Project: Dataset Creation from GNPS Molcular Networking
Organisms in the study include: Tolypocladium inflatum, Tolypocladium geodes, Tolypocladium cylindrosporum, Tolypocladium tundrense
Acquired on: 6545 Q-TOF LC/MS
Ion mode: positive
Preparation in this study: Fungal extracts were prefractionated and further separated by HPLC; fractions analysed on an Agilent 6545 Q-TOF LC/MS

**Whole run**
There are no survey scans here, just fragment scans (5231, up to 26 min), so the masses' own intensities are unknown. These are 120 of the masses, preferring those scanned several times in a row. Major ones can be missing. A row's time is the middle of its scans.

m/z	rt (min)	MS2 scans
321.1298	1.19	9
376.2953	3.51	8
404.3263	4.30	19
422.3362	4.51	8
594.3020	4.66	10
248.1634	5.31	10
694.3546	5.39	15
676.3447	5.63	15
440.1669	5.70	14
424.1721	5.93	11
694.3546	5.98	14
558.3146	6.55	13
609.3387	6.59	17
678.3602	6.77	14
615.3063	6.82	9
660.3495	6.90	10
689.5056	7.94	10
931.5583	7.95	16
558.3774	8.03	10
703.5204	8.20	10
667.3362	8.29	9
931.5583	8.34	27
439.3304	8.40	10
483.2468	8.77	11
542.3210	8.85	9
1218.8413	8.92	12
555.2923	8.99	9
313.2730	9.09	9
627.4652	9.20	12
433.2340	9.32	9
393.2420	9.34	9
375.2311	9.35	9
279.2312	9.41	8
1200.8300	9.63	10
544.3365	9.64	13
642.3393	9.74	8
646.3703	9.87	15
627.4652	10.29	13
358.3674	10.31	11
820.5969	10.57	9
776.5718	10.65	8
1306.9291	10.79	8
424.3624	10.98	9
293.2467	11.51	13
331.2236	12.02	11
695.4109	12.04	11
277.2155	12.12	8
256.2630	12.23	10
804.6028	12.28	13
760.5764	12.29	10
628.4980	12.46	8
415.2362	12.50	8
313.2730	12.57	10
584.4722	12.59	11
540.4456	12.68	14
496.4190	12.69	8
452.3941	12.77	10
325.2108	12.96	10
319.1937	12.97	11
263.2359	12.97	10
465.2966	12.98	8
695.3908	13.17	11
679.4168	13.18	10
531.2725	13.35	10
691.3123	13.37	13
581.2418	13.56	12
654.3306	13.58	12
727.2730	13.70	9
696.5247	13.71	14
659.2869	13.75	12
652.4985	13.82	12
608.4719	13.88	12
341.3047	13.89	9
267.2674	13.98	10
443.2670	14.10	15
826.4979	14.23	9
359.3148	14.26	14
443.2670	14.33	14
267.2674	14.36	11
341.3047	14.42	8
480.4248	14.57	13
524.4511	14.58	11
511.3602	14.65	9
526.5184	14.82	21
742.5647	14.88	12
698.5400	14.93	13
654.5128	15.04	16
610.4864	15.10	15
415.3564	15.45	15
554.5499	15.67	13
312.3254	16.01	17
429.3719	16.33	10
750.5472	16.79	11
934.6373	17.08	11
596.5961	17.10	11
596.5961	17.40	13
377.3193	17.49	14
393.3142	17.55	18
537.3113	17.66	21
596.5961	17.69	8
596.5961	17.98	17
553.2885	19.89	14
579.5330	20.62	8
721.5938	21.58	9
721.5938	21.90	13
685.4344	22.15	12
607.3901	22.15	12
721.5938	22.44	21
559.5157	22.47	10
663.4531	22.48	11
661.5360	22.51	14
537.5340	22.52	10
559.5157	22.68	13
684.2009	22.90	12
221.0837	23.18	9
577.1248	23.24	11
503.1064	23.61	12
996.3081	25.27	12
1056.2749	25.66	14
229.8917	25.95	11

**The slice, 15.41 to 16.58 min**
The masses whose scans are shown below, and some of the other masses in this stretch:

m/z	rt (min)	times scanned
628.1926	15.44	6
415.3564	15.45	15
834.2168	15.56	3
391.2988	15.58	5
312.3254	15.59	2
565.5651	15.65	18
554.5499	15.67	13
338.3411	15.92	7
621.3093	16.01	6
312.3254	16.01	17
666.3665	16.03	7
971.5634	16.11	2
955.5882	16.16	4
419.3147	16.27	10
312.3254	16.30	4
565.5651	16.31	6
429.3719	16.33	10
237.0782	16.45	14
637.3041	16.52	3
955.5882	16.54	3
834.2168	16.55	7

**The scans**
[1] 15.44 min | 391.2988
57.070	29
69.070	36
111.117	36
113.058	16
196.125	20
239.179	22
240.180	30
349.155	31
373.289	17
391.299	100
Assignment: Best ion formula, uncertain: C28H39O+.
Assigned peaks: 391.299 = C28H39O+ (precursor); 373.289 = C28H37+; 239.179 = C18H23+; 196.125 = C15H16+•; 111.117 = C8H15+; 69.070 = C5H9+; 57.070 = C4H9+

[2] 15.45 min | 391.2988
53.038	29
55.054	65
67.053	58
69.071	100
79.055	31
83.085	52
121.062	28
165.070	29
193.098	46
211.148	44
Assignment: Formula candidates: C28H39O+, score 0.76. Assuming C28H39O+: fragments: 211.148 C16H19+, 165.070 C13H9+, 83.085 C6H11+, 79.055 C6H7+, 69.071 C5H9+, 67.053 C5H7+, 55.054 C4H7+, 53.038 C4H5+. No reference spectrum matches.

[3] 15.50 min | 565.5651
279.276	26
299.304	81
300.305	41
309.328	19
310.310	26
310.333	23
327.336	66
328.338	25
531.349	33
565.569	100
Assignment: Best ion formula, uncertain: C36H73N2O2+.
Assigned peaks: 565.569 = C36H73N2O2+ (precursor); 327.336 = C20H43N2O+; 310.310 = C20H40NO+; 309.328 = C20H41N2+; 299.304 = C18H39N2O+
Chance of each structure for C36H72N2O2 [M+H]+: N-[2-(hexadecanoylamino)ethyl]octadecanamide, CCCCCCCCCCCCCCCCCC(=O)NCCNC(=O)CCCCCCCCCCCCCCC 0.35; N-[4-(hexadecanoylamino)butyl]hexadecanamide, CCCCCCCCCCCCCCCC(=O)NCCCCNC(=O)CCCCCCCCCCCCCCC 0.10; other 0.55

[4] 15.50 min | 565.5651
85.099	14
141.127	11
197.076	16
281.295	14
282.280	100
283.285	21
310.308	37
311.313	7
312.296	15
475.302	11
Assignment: C36H73N2O2+; most likely C36H72N2O2 as [M+H]+. No structure assigned.
Assigned peaks: 310.308 = C20H40NO+; 282.280 = C18H36NO+; 281.295 = C18H37N2+; 141.127 = C9H17O+

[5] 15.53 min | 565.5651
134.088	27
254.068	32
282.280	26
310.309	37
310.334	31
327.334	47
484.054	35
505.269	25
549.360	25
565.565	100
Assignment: Best ion formula, uncertain: C36H73N2O2+.

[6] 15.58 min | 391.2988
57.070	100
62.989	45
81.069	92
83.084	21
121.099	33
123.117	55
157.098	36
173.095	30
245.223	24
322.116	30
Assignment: Small ions: 123.117 C9H15+, 81.069 C6H9+, 57.070 C4H9+. No confident formula. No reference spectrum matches.

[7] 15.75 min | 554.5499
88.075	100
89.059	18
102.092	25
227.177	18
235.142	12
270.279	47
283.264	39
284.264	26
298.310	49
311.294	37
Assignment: The ion is C35H72NO3+.
Assigned peaks: 311.294 = C20H39O2+; 298.310 = C19H40NO+; 283.264 = C18H35O2+; 270.279 = C17H36NO+

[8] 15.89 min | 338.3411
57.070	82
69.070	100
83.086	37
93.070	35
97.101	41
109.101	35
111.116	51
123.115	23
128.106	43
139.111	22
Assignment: The ion is C22H44NO+.
Assigned peaks: 139.111 = C9H15O+; 128.106 = C7H14NO+; 111.116 = C8H15+; 109.101 = C8H13+; 97.101 = C7H13+; 93.070 = C7H9+; 83.086 = C6H11+; 69.070 = C5H9+; 57.070 = C4H9+

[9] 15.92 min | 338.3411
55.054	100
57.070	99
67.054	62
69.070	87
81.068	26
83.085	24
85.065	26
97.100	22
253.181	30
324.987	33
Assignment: The ion is C22H44NO+.
Assigned peaks: 85.065 = C5H9O+; 83.085 = C6H11+; 69.070 = C5H9+; 67.054 = C5H7+; 57.070 = C4H9+; 55.054 = C4H7+

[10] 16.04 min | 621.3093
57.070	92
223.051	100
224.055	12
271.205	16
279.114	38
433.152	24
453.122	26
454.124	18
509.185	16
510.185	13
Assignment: C33H51O7P2+; most likely C33H50O7P2 as [M+H]+. No structure assigned. Class: Benzene and substituted derivatives.
Assigned peaks: 509.185 = C25H35O7P2+; 453.122 = C21H27O7P2+; 433.152 = C19H31O7P2+; 279.114 = C15H20O3P+; 271.205 = C19H27O+; 223.051 = C11H12O3P+; 57.070 = C4H9+

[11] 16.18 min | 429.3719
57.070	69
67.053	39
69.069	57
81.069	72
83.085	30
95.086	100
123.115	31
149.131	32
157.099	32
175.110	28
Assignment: C29H49O2+; most likely C29H48O2 as [M+H]+. No structure assigned.
Assigned peaks: 95.086 = C7H11+; 83.085 = C6H11+; 81.069 = C6H9+; 69.069 = C5H9+; 57.070 = C4H9+
Chance of each structure for C29H48O2 [M+H]+: CCC(CCC(C)C1CCC2C3C(=O)C=C4CC(O)CCC4(C)C3CCC12C)C(C)C 0.46; Stigmastane-3,6-dione, CCC(CCC(C)C1CCC2C3CC(=O)C4CC(=O)CCC4(C)C3CCC12C)C(C)C 0.08; CCC(CCC(C)C1CCC2C3C(C=O)=C4CC(O)CCC4(C)C3CCC12C)C(C)C 0.04; CCC(CCC(C)C1CCC2C3C(=O)C(=O)C4CCCCC4(C)C3CCC12C)C(C)C 0.03; other 0.39

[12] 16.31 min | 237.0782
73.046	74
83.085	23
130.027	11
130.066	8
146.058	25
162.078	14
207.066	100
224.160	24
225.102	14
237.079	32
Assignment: Small ions: 130.066 C9H8N+, 83.085 C6H11+. Formula candidates: C10H10FN4O2+, score 0.41. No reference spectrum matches.

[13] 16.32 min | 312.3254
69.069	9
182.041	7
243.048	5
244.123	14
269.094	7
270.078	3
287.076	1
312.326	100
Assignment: The ion is C20H42NO+. A better scan would help confirm this.

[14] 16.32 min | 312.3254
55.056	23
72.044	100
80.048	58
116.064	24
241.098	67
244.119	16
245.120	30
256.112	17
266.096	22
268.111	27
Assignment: Best ion formula, uncertain: C20H42NO+. Some main peaks are unassigned, so the spectrum may be mixed.

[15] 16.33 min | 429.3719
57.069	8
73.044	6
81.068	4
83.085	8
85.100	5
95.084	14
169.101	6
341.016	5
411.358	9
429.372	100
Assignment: Best ion formula, uncertain: C29H49O2+.

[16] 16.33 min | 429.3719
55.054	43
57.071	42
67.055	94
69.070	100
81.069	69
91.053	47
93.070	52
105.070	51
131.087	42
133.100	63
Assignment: Best ion formula, uncertain: C29H49O2+.
Assigned peaks: 105.070 = C8H9+; 93.070 = C7H9+; 81.069 = C6H9+; 69.070 = C5H9+; 67.055 = C5H7+; 57.071 = C4H9+; 55.054 = C4H7+

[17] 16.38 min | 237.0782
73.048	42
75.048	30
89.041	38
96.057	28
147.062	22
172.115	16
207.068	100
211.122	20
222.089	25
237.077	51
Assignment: Precursor loses CH2O to 207.068. No confident formula. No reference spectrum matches.

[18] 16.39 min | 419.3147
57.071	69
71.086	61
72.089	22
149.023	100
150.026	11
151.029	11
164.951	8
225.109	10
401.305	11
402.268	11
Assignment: [M+H]+ of C26H42O4; a weak lead is Diisononyl phthalate, CC(C)CCCCCCOC(=O)c1ccccc1C(=O)OCCCCCCC(C)C or something close to it. Class: Benzene and substituted derivatives. A better scan would help confirm this.
Assigned peaks: 401.305 = C26H41O3+; 149.023 = C8H5O3+; 71.086 = C5H11+
Chance of each structure for C26H42O4 [M+H]+: Diisononyl phthalate, CC(C)CCCCCCOC(=O)c1ccccc1C(=O)OCCCCCCC(C)C 0.34; Bis(3,5,5-trimethylhexyl) phthalate, CC(CCOC(=O)c1ccccc1C(=O)OCCC(C)CC(C)(C)C)CC(C)(C)C 0.08; CC(C)CCCCCCCOC(=O)c1ccccc1C(=O)OCCCCCC(C)C 0.06; Dinonyl phthalate, CCCCCCCCCOC(=O)c1ccccc1C(=O)OCCCCCCCCC 0.03; bis(2,6-dimethylheptyl) benzene-1,2-dicarboxylate, CC(C)CCCC(C)COC(=O)c1ccccc1C(=O)OCC(C)CCCC(C)C 0.03; other 0.46

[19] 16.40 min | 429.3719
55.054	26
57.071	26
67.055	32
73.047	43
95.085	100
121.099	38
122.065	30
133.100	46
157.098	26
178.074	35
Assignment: The ion is C29H49O2+.

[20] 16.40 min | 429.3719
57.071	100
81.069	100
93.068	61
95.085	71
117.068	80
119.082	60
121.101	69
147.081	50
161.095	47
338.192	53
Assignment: Best ion formula, uncertain: C29H49O2+. Some main peaks are unassigned, so the spectrum may be mixed.

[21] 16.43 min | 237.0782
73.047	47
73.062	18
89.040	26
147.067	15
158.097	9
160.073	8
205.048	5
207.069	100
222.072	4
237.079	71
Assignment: Likely magnesium adduct ion: MgC9H15N3OS+.

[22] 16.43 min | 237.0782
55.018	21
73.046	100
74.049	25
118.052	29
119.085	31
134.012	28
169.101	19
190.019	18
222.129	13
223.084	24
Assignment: Small ions: 119.085 C9H11+, 55.018 C3H3O+. No confident formula. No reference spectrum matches.

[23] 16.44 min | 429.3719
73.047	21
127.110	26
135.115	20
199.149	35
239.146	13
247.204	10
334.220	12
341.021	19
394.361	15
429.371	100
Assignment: The ion is C29H49O2+. A better scan would help confirm this.

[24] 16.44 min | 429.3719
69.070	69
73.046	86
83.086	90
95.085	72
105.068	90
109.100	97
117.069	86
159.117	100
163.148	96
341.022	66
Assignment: The ion is C29H49O2+.

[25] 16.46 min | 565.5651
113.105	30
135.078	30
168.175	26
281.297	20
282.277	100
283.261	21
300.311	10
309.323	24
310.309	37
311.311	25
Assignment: Best ion formula, uncertain: C36H73N2O2+. A better scan would help confirm this.

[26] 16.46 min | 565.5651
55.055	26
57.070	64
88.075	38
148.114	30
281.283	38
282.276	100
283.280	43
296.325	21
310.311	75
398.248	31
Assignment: Best ion formula, uncertain: C36H73N2O2+. A better scan would help confirm this. Some main peaks are unassigned, so the spectrum may be mixed.

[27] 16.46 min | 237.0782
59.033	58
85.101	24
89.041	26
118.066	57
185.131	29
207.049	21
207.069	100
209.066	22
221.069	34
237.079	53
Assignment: Small ions: 118.066 C8H8N+, 85.101 C6H13+. No confident formula. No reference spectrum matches.

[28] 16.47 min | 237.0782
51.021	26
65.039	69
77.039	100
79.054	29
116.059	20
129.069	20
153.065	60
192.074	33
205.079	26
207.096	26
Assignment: Small ions: 129.069 C10H9+, 79.054 C6H7+, 77.039 C6H5+, 65.039 C5H5+. No confident formula. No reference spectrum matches.

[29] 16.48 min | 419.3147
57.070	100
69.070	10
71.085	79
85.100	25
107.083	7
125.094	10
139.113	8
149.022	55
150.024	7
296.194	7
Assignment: Small ions: 139.113 C9H15O+, 71.085 C5H11+, 69.070 C5H9+, 57.070 C4H9+. No confident formula. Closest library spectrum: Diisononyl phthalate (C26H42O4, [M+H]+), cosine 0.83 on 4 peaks; too weak to name it.

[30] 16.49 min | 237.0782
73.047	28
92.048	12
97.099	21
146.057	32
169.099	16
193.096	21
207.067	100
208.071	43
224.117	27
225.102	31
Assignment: Precursor loses CH2O to 207.067. No confident formula. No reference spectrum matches.

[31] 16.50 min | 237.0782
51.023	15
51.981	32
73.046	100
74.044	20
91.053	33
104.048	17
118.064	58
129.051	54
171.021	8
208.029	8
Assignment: Small ions: 118.064 C8H8N+, 51.023 C4H3+. No confident formula. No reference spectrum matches.

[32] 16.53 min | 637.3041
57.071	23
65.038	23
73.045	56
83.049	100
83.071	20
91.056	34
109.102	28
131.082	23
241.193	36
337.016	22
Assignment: Small ions: 109.102 C8H13+, 65.038 C5H5+. No confident formula. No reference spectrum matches.

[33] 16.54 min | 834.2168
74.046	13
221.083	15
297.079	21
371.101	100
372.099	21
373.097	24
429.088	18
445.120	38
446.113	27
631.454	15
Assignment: Likely siloxane background ion. A better scan would help confirm this.

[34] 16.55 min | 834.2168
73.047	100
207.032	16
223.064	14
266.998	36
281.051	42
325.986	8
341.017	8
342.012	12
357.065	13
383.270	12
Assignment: Likely siloxane background ion.

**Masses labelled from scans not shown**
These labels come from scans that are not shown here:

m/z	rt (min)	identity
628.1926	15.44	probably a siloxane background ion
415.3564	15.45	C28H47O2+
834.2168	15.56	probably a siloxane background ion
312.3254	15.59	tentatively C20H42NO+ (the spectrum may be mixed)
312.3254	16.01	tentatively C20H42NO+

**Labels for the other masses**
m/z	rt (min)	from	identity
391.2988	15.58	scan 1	tentatively C28H39O+
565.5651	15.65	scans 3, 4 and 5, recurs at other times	probably C36H72N2O2 [M+H]+ (perhaps background, or a peak's tail)
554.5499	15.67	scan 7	C35H72NO3+
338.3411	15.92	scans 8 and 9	C22H44NO+
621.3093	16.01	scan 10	probably C33H50O7P2 [M+H]+
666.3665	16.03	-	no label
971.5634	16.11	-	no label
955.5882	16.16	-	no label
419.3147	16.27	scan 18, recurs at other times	tentatively Diisononyl phthalate or an isomer, C26H42O4 [M+H]+, usually a lab contaminant (perhaps background, or a peak's tail)
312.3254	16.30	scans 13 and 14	probably C20H42NO+
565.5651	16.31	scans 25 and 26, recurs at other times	tentatively C36H73N2O2+ (perhaps background, or a peak's tail)
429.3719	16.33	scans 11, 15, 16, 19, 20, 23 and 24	probably C29H48O2 [M+H]+
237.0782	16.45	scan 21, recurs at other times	probably a magnesium adduct ion (perhaps background, or a peak's tail)
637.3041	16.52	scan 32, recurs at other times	no label (perhaps background, or a peak's tail)
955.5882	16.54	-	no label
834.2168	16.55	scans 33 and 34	probably a siloxane background ion